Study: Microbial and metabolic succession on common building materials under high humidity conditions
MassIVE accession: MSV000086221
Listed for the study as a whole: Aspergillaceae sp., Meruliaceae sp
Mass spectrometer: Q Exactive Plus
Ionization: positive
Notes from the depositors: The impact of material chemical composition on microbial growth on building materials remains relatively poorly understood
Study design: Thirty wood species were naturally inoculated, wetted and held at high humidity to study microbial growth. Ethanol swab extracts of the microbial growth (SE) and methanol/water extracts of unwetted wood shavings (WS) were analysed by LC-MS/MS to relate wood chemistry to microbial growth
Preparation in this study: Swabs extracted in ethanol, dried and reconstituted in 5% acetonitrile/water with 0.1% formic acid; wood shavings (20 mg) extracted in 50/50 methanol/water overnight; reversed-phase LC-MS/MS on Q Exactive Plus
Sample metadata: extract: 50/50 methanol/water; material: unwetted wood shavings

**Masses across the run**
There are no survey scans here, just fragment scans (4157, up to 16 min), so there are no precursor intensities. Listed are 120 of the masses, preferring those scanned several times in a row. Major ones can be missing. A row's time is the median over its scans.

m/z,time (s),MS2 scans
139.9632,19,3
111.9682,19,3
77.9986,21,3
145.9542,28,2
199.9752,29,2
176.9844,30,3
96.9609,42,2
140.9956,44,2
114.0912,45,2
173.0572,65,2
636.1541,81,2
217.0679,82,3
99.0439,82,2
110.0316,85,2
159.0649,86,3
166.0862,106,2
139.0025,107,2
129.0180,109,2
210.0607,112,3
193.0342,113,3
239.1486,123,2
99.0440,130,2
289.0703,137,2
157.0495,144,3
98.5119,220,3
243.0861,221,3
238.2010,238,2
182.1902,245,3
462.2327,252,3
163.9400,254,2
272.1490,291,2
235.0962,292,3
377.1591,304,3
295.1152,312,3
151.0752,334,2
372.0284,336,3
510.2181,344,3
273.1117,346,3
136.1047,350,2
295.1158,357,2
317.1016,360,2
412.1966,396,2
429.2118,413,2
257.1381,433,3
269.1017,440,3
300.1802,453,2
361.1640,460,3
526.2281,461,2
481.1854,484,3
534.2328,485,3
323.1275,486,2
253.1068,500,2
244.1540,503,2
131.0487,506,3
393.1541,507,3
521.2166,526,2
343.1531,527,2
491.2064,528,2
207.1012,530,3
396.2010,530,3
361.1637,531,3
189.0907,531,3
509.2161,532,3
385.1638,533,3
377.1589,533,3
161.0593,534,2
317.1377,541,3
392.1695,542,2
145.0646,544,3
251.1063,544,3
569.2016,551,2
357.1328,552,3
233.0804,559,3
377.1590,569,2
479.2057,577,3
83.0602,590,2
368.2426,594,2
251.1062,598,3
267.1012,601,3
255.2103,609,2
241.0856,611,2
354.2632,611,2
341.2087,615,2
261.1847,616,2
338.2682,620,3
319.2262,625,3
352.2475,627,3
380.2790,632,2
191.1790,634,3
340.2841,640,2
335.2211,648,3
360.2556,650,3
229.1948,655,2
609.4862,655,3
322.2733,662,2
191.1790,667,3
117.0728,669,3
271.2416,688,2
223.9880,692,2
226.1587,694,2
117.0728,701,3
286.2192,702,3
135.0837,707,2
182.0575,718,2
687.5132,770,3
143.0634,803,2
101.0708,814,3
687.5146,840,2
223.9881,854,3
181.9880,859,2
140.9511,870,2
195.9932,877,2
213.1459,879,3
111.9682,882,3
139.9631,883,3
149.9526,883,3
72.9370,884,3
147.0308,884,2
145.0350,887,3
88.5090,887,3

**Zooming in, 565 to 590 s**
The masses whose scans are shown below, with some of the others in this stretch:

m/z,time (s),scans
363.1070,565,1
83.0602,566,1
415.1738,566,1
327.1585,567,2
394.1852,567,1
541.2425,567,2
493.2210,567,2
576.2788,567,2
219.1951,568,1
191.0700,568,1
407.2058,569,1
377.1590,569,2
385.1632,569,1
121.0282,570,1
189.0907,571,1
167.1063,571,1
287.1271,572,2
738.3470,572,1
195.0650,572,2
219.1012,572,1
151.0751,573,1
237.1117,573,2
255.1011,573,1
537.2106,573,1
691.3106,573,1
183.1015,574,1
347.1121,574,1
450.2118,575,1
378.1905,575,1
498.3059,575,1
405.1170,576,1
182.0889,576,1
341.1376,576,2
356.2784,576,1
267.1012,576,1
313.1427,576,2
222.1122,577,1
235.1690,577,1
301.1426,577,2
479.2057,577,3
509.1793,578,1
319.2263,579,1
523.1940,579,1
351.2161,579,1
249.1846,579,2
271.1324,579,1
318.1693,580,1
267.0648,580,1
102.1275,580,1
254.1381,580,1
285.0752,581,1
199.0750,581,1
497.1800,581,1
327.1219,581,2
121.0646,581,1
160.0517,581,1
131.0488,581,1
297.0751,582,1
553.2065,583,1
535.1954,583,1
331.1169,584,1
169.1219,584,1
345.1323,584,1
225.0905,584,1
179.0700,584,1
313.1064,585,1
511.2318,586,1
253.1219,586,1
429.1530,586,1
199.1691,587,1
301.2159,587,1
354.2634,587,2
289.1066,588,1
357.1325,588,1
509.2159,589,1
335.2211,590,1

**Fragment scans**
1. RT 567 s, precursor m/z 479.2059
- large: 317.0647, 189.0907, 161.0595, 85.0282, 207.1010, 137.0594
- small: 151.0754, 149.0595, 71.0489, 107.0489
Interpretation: Fragments: 317.0647 C16H13O7+, 189.0907 C12H13O2+, 161.0595 C10H9O2+. Best ion formula, uncertain: C28H31O7+.

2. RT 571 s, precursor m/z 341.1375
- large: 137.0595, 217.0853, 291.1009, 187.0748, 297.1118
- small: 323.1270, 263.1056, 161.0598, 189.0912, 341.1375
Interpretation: Fragments: 217.0853 C13H13O3+, 137.0595 C8H9O2+. The ion is C20H21O5+.

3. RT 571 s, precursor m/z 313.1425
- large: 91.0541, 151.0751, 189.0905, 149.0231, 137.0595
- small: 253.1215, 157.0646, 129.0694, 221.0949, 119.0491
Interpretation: Best ion formula, uncertain: C19H21O4+. Possibly formed in the source.

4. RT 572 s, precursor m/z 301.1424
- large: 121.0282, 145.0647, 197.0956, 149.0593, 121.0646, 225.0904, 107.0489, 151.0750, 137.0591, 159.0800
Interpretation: Peaks explained: 145.0647 C10H9O+, 121.0282 C7H5O2+. Best ion formula, uncertain: C18H21O4+.

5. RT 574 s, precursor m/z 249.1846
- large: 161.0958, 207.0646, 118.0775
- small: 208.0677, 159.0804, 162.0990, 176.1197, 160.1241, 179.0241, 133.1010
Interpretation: The ion is C16H25O2+. Possibly formed in the source.

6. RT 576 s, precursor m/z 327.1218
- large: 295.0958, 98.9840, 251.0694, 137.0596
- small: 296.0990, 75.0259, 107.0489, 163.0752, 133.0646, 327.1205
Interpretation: Fragments: 295.0958 C18H15O4+, 251.0694 C16H11O3+. The ion is C19H19O5+.

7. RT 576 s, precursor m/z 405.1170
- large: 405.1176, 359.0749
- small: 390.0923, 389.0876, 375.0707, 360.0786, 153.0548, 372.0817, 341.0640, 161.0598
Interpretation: Fragments: 389.0876 C19H17O9+, 375.0707 C18H15O9+, 359.0749 C18H15O8+, 153.0548 C8H9O3+. C20H21O9+; most likely C20H20O9 as [M+H]+. No structure assigned. Class: Flavonoids.
Possible structures for C20H20O9 [M+H]+ (probability):
COc1ccc(-c2oc3cc(OC)c(OC)c(O)c3c(=O)c2OC)c(OC)c1O (0.20)
Brickellin, COc1cc(O)c(-c2oc3cc(OC)c(OC)c(O)c3c(=O)c2OC)cc1OC (0.08)
Distemonatin, COc1cc(OC)c(-c2oc3cc(OC)c(O)c(O)c3c(=O)c2OC)cc1OC (0.06)
COc1cc(OC)c(-c2oc3c(OC)c(OC)cc(O)c3c(=O)c2OC)cc1O (in silico) (0.03)
something else (0.63)

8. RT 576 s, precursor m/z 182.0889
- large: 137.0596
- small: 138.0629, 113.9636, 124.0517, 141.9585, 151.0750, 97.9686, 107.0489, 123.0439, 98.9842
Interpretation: C10H13O3+; most likely C10H12O3 as [M+H]+. No structure assigned. The selected precursor is its M+1 isotope peak.

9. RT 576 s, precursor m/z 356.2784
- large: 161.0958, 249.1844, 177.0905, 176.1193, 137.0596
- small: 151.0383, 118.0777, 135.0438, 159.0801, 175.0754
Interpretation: Tentatively 1,4-bis(2-tert-butylperoxypropan-2-yl)benzene, CC(C)(C)OOC(C)(C)c1ccc(C(C)(C)OOC(C)(C)C)cc1 (C20H34O4, [M+NH4]+).
Possible structures for C20H34O4 [M+NH4]+ (probability):
1,4-bis(2-tert-butylperoxypropan-2-yl)benzene, CC(C)(C)OOC(C)(C)c1ccc(C(C)(C)OOC(C)(C)C)cc1 (0.54)
something else (0.46)

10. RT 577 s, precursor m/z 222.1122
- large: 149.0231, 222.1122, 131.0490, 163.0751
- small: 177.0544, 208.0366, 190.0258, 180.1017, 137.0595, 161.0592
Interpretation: Assigned product ions: 177.0544 C10H9O3+, 163.0751 C10H11O2+, 149.0231 C8H5O3+, 131.0490 C9H7O+. The ion is C12H16NO3+.

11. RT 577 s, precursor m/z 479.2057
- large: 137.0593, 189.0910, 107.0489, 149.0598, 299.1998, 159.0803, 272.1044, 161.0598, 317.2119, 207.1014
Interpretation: Fragment formulas: 189.0910 C12H13O2+, 137.0593 C8H9O2+, 107.0489 C7H7O+. Best ion formula, uncertain: C28H31O7+.

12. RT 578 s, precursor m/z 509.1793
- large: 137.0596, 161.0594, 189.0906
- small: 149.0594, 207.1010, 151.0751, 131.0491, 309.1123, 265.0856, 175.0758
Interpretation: Fragment formulas: 189.0906 C12H13O2+, 161.0594 C10H9O2+, 137.0596 C8H9O2+. Best ion formula, uncertain: C28H29O9+.

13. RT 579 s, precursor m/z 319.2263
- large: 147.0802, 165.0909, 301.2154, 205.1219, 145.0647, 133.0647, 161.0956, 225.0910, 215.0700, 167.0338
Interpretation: Fragments: 301.2154 C20H29O2+, 205.1219 C13H17O2+, 165.0909 C10H13O2+, 147.0802 C10H11O+, 145.0647 C10H9O+, 133.0647 C9H9O+. The ion is C20H31O3+.

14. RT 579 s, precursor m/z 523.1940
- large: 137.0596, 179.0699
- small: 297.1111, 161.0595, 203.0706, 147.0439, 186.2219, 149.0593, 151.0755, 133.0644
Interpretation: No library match. Formula candidates: C21H35N2O11S+ 0.26.

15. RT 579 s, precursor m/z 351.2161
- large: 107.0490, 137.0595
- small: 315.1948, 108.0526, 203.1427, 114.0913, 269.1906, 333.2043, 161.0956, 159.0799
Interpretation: Peaks explained: 137.0595 C8H9O2+, 107.0490 C7H7O+. C20H31O5+; most likely C20H30O5 as [M+H]+. No structure assigned.
Possible structures for C20H30O5 [M+H]+ (probability):
CC1C(=O)C(O)C2C(C)(CO)CCCC2(C)C1(O)CCc1ccoc1 (0.15)
something else (0.85)

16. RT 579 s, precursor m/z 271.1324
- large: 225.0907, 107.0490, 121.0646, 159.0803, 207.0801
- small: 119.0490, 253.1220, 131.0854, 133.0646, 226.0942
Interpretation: Fragments: 225.0907 C15H13O2+, 121.0646 C8H9O+, 107.0490 C7H7O+. The ion is C17H19O3+.

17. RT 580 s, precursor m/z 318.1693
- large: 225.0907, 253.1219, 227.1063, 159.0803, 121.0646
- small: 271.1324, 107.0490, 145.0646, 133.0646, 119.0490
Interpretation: Assigned product ions: 253.1219 C17H17O2+, 227.1063 C15H15O2+, 225.0907 C15H13O2+. C18H24NO4+; most likely C18H20O4 as [M+NH4]+. No structure assigned.

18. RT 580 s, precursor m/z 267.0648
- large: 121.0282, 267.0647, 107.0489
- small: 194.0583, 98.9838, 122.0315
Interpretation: Best ion formula, uncertain: C16H11O4+.

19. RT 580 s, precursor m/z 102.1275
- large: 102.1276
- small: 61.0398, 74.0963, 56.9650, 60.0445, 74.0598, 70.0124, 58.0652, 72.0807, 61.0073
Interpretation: Assigned ions: 74.0963 C4H12N+, 58.0652 C3H8N+. The ion is C6H16N+.

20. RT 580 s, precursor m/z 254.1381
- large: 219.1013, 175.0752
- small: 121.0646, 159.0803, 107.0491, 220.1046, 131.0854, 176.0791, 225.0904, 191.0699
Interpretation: Assigned product ions: 219.1013 C13H15O3+, 175.0752 C11H11O2+, 121.0646 C8H9O+. C13H20NO4+; most likely C13H16O4 as [M+NH4]+. No structure assigned.

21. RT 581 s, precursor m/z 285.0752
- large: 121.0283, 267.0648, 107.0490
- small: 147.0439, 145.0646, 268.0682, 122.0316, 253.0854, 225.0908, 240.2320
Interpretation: Fragments: 267.0648 C16H11O4+, 147.0439 C9H7O2+, 121.0283 C7H5O2+, 107.0490 C7H7O+. C16H13O5+; most likely C16H12O5 as [M+H]+. No structure assigned.

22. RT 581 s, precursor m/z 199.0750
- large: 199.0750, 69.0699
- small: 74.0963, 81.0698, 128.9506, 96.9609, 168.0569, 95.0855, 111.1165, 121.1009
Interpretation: Best ion formula, uncertain: C13H11O2+. Possibly formed in the source.

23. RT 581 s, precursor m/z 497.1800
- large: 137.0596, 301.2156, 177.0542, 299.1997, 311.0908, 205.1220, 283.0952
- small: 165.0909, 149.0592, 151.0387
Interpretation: Fragment formulas: 177.0542 C10H9O3+, 137.0596 C8H9O2+. Best ion formula, uncertain: C27H29O9+.

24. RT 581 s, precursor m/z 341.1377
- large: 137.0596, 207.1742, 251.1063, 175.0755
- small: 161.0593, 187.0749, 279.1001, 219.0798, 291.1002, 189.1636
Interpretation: Peaks explained: 251.1063 C17H15O2+, 137.0596 C8H9O2+. The ion is C20H21O5+.
Possible structures for C20H22O6 [M+H-H2O]+ (probability):
Dehydrodiconiferyl alcohol, COc1cc(C2Oc3c(OC)cc(C=CCO)cc3C2CO)ccc1O (0.08)
COc1cc(C2Oc3cc(C=CCO)cc(OC)c3C2CO)ccc1O (0.04)
something else (0.88)

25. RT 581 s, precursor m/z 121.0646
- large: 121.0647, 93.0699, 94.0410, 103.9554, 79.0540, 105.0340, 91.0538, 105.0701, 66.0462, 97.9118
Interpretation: Assigned product ions: 93.0699 C7H9+, 79.0540 C6H7+. The ion is C8H9O+. Possibly formed in the source.

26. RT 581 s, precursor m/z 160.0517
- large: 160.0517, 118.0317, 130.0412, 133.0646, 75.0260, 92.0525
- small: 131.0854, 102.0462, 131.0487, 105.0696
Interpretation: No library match. Formula: undetermined. Precursor loses CH2O to 130.0412.

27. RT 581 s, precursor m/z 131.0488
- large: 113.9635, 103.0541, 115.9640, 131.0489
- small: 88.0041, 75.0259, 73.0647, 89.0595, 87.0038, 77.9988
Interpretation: The ion is C9H7O+. Possibly formed in the source. Some main peaks are unassigned, so the spectrum may be mixed.

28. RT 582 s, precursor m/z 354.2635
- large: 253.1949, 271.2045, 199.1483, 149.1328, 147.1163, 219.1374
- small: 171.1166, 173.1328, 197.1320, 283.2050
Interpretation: Peaks explained: 271.2045 C19H27O+, 253.1949 C19H25+, 173.1328 C13H17+, 171.1166 C13H15+, 149.1328 C11H17+, 147.1163 C11H15+. C20H36NO4+; most likely C20H32O4 as [M+NH4]+. No structure assigned.

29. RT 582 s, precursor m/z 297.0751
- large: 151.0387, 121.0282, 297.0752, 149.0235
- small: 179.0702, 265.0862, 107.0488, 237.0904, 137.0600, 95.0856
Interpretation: Assigned product ions: 151.0387 C8H7O3+, 121.0282 C7H5O2+. The ion is C17H13O5+.

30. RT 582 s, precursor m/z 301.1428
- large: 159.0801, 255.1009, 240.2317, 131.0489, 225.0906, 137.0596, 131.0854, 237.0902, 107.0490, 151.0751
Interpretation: Appears at about the same time as scan 17, and together they fit one molecule, C18H20O4, as [M+NH4]+ there and [M+H]+ here. So this ion is probably C18H21O4+.

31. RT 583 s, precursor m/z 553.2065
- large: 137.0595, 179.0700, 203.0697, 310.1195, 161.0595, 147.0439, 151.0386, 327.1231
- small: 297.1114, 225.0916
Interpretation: Fragment formulas: 203.0697 C12H11O3+, 179.0700 C10H11O3+, 161.0595 C10H9O2+, 151.0386 C8H7O3+, 147.0439 C9H7O2+, 137.0595 C8H9O2+. Best ion formula, uncertain: C30H33O10+.

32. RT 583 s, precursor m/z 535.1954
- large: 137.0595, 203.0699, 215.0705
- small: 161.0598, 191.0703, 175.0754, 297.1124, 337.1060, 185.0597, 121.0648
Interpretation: Fragment formulas: 215.0705 C13H11O3+, 203.0699 C12H11O3+, 191.0703 C11H11O3+, 175.0754 C11H11O2+, 161.0598 C10H9O2+, 137.0595 C8H9O2+. Tentatively COc1cc(C2Oc3c(OC)cc(C4Oc5c(OC)cc(C=CC=O)cc5C4CO)cc3C2CO)ccc1O or a related isomer (C30H30O9, [M+H]+).
Possible structures for C30H30O9 [M+H]+ (probability):
COc1cc(C2Oc3c(OC)cc(C4Oc5c(OC)cc(C=CC=O)cc5C4CO)cc3C2CO)ccc1O (0.43)
something else (0.57)

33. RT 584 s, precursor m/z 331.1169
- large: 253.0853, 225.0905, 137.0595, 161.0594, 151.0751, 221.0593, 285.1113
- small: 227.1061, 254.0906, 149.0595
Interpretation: Fragment formulas: 253.0853 C16H13O3+, 225.0905 C15H13O2+, 161.0594 C10H9O2+, 137.0595 C8H9O2+. C18H19O6+; most likely C18H18O6 as [M+H]+. No structure assigned.
Possible structures for C18H18O6 [M+H]+ (probability):
Ficusal, COc1cc(C2Oc3c(OC)cc(C=O)cc3C2CO)ccc1O (0.34)
COc1cc(O)cc(C2Oc3c(OC)cc(C=O)cc3C2CO)c1 (0.05)
3,4-bis(4-hydroxy-3-methoxyphenyl)oxolan-2-one, COc1cc(C2COC(=O)C2c2ccc(O)c(OC)c2)ccc1O (0.05)
something else (0.56)

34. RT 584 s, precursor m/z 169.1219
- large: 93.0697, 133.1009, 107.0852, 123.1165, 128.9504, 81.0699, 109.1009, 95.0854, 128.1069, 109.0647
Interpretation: Assigned ions: 133.1009 C10H13+, 107.0852 C8H11+, 93.0697 C7H9+. C10H17O2+; most likely C10H16O2 as [M+H]+. No structure assigned.

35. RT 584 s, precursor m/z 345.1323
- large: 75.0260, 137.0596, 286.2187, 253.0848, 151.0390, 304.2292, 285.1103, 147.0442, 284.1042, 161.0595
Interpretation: The ion is C19H21O6+.

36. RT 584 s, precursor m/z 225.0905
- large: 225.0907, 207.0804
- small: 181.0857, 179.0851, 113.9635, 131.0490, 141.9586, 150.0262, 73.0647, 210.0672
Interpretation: Fragments: 207.0804 C15H11O+, 179.0851 C14H11+, 131.0490 C9H7O+. C15H13O2+; most likely C15H12O2 as [M+H]+. No structure assigned.

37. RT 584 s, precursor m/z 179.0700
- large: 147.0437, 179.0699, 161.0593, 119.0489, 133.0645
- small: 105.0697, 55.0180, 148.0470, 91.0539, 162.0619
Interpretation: Neutral losses: H2O (water) to 161.0593, CH4O (methanol) to 147.0437. Characteristic ions: 147.0437 coumaroyl acylium. [M+H]+ of Coniferyl aldehyde (C10H10O3); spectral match. COc1cc(C=CC=O)ccc1O. Compound class: Phenols.

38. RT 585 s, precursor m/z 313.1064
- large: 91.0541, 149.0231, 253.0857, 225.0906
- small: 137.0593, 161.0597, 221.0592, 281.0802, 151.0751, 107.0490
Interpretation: Appears at about the same time as scan 33, and together they fit one molecule, C18H18O6, as [M+H]+ there and [M+H-H2O]+ here. So this ion is probably C18H17O5+.

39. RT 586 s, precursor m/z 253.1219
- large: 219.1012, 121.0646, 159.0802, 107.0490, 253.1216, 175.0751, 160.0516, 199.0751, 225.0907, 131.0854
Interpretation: Assigned product ions: 159.0802 C11H11O+, 121.0646 C8H9O+. Best ion formula, uncertain: C17H17O2+.
Possible structures for C17H16O2 [M+H]+ (probability):
p-(3,4-Dihydro-6-methoxy-2-naphthyl)phenol, COc1ccc2c(c1)CCC(c1ccc(O)cc1)=C2 (0.10)
something else (0.90)

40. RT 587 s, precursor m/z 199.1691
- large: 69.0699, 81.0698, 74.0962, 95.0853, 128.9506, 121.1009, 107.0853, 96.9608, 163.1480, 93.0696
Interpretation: Peaks explained: 95.0853 C7H11+, 81.0698 C6H9+, 69.0699 C5H9+. C12H23O2+; most likely C12H22O2 as [M+H]+. No structure assigned.

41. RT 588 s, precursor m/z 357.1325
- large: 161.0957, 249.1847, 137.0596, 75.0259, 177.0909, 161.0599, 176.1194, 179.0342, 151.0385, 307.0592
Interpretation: Fragments: 179.0342 C9H7O4+, 177.0909 C11H13O2+, 161.0957 C11H13O+, 161.0599 C10H9O2+, 151.0385 C8H7O3+, 137.0596 C8H9O2+. The ion is C20H21O6+.

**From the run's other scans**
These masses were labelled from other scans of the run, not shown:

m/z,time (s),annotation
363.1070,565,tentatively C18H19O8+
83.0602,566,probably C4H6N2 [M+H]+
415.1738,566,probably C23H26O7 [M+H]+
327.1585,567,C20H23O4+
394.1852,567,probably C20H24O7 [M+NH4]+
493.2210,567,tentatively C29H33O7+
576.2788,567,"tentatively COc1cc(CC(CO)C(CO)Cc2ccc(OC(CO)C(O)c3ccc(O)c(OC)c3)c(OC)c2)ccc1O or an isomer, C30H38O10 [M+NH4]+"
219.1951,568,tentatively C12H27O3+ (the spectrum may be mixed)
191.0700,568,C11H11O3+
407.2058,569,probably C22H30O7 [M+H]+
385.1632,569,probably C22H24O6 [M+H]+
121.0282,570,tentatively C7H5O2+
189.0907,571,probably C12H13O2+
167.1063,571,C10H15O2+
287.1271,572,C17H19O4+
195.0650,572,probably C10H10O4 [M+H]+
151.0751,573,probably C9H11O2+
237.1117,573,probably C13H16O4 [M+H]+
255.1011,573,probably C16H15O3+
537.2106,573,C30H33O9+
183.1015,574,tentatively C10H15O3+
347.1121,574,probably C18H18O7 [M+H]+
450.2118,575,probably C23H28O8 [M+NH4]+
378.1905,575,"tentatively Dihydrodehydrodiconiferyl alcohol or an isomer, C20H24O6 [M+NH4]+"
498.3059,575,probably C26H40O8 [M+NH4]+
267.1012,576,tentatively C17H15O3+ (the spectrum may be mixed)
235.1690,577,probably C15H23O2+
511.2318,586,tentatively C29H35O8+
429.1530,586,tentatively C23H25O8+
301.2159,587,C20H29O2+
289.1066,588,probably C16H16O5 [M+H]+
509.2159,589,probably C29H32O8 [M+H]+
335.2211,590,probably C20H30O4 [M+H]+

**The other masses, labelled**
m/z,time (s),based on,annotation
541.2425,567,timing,probably [M+H-H2O]+ of the molecule that gives 576.2788 (C30H38O10)
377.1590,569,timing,probably [M+H]+ of the molecule that gives 394.1852 (C20H24O7)
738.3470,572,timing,probably [2M+NH4]+ of the molecule that gives 378.1905 (tentatively Dihydrodehydrodiconiferyl alcohol or an isomer)
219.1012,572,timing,probably [M+H-H2O]+ of the molecule that gives 237.1117 (C13H16O4)
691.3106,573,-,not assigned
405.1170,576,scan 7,probably C20H20O9 [M+H]+
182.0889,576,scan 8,perhaps an isotope peak of C10H13O3+
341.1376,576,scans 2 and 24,C20H21O5+
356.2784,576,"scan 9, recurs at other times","tentatively 1,4-bis(2-tert-butylperoxypropan-2-yl)benzene, C20H34O4 [M+NH4]+, usually a lab contaminant (perhaps background, or a peak's tail)"
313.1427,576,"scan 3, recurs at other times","tentatively C19H21O4+ (perhaps background, or a peak's tail)"
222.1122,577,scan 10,C12H16NO3+
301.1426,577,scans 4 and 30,probably C18H20O4 [M+H]+
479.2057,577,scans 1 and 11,tentatively C28H31O7+
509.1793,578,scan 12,tentatively C28H29O9+
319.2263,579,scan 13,C20H31O3+
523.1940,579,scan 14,not assigned
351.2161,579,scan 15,probably C20H30O5 [M+H]+
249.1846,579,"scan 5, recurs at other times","C16H25O2+ (perhaps background, or a peak's tail)"
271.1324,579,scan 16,C17H19O3+
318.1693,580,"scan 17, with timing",probably [M+NH4]+ of the molecule that gives 301.1426 (C18H20O4)
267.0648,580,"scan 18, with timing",probably [M+H-H2O]+ of the molecule that gives 285.0752 (C16H12O5)
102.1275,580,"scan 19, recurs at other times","probably C6H16N+ (perhaps background, or a peak's tail)"
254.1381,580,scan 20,probably C13H16O4 [M+NH4]+
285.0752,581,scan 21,probably C16H12O5 [M+H]+
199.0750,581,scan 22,tentatively C13H11O2+
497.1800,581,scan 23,tentatively C27H29O9+
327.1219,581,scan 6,C19H19O5+
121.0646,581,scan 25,C8H9O+
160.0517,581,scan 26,not assigned
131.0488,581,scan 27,probably C9H7O+ (the spectrum may be mixed)
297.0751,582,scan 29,C17H13O5+
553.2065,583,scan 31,tentatively C30H33O10+
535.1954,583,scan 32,"tentatively COc1cc(C2Oc3c(OC)cc(C4Oc5c(OC)cc(C=CC=O)cc5C4CO)cc3C2CO)ccc1O or an isomer, C30H30O9 [M+H]+"
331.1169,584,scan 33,probably C18H18O6 [M+H]+
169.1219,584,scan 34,probably C10H16O2 [M+H]+
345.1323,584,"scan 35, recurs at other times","C19H21O6+ (perhaps background, or a peak's tail)"
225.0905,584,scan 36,probably C15H12O2 [M+H]+
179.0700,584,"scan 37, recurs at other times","putatively Coniferyl aldehyde, C10H10O3 [M+H]+ (perhaps background, or a peak's tail)"
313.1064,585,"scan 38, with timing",probably [M+H-H2O]+ of the molecule that gives 331.1169 (C18H18O6)
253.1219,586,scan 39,tentatively C17H17O2+
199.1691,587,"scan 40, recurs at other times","probably C12H22O2 [M+H]+ (perhaps background, or a peak's tail)"
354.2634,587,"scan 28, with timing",probably [2M+NH4]+ of the molecule that gives 169.1219 (C10H16O2)
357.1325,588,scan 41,C20H21O6+

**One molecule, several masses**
- At 567 s, 2 masses probably come from one molecule, C20H24O7: 394.1852 [M+NH4]+ and 377.1590 [M+H]+.
- At 567 s, 2 masses probably come from one molecule, tentatively COc1cc(CC(CO)C(CO)Cc2ccc(OC(CO)C(O)c3ccc(O)c(OC)c3)c(OC)c2)ccc1O or an isomer (C30H38O10): 576.2788 [M+NH4]+ and 541.2425 [M+H-H2O]+.
- At 573 s, 2 masses probably come from one molecule, C13H16O4: 237.1117 [M+H]+ and 219.1012 [M+H-H2O]+.
- At 575 s, 2 masses probably come from one molecule, tentatively Dihydrodehydrodiconiferyl alcohol or an isomer (C20H24O6): 378.1905 [M+NH4]+ and 738.3470 [2M+NH4]+.
- At 577 s, 2 masses probably come from one molecule, C18H20O4: 301.1426 [M+H]+ and 318.1693 [M+NH4]+.
- At 581 s, 2 masses probably come from one molecule, C16H12O5: 285.0752 [M+H]+ and 267.0648 [M+H-H2O]+.
- At 584 s, 2 masses probably come from one molecule, C18H18O6: 331.1169 [M+H]+ and 313.1064 [M+H-H2O]+.
- At 584 s, 2 masses probably come from one molecule, C10H16O2: 169.1219 [M+H]+ and 354.2634 [2M+NH4]+.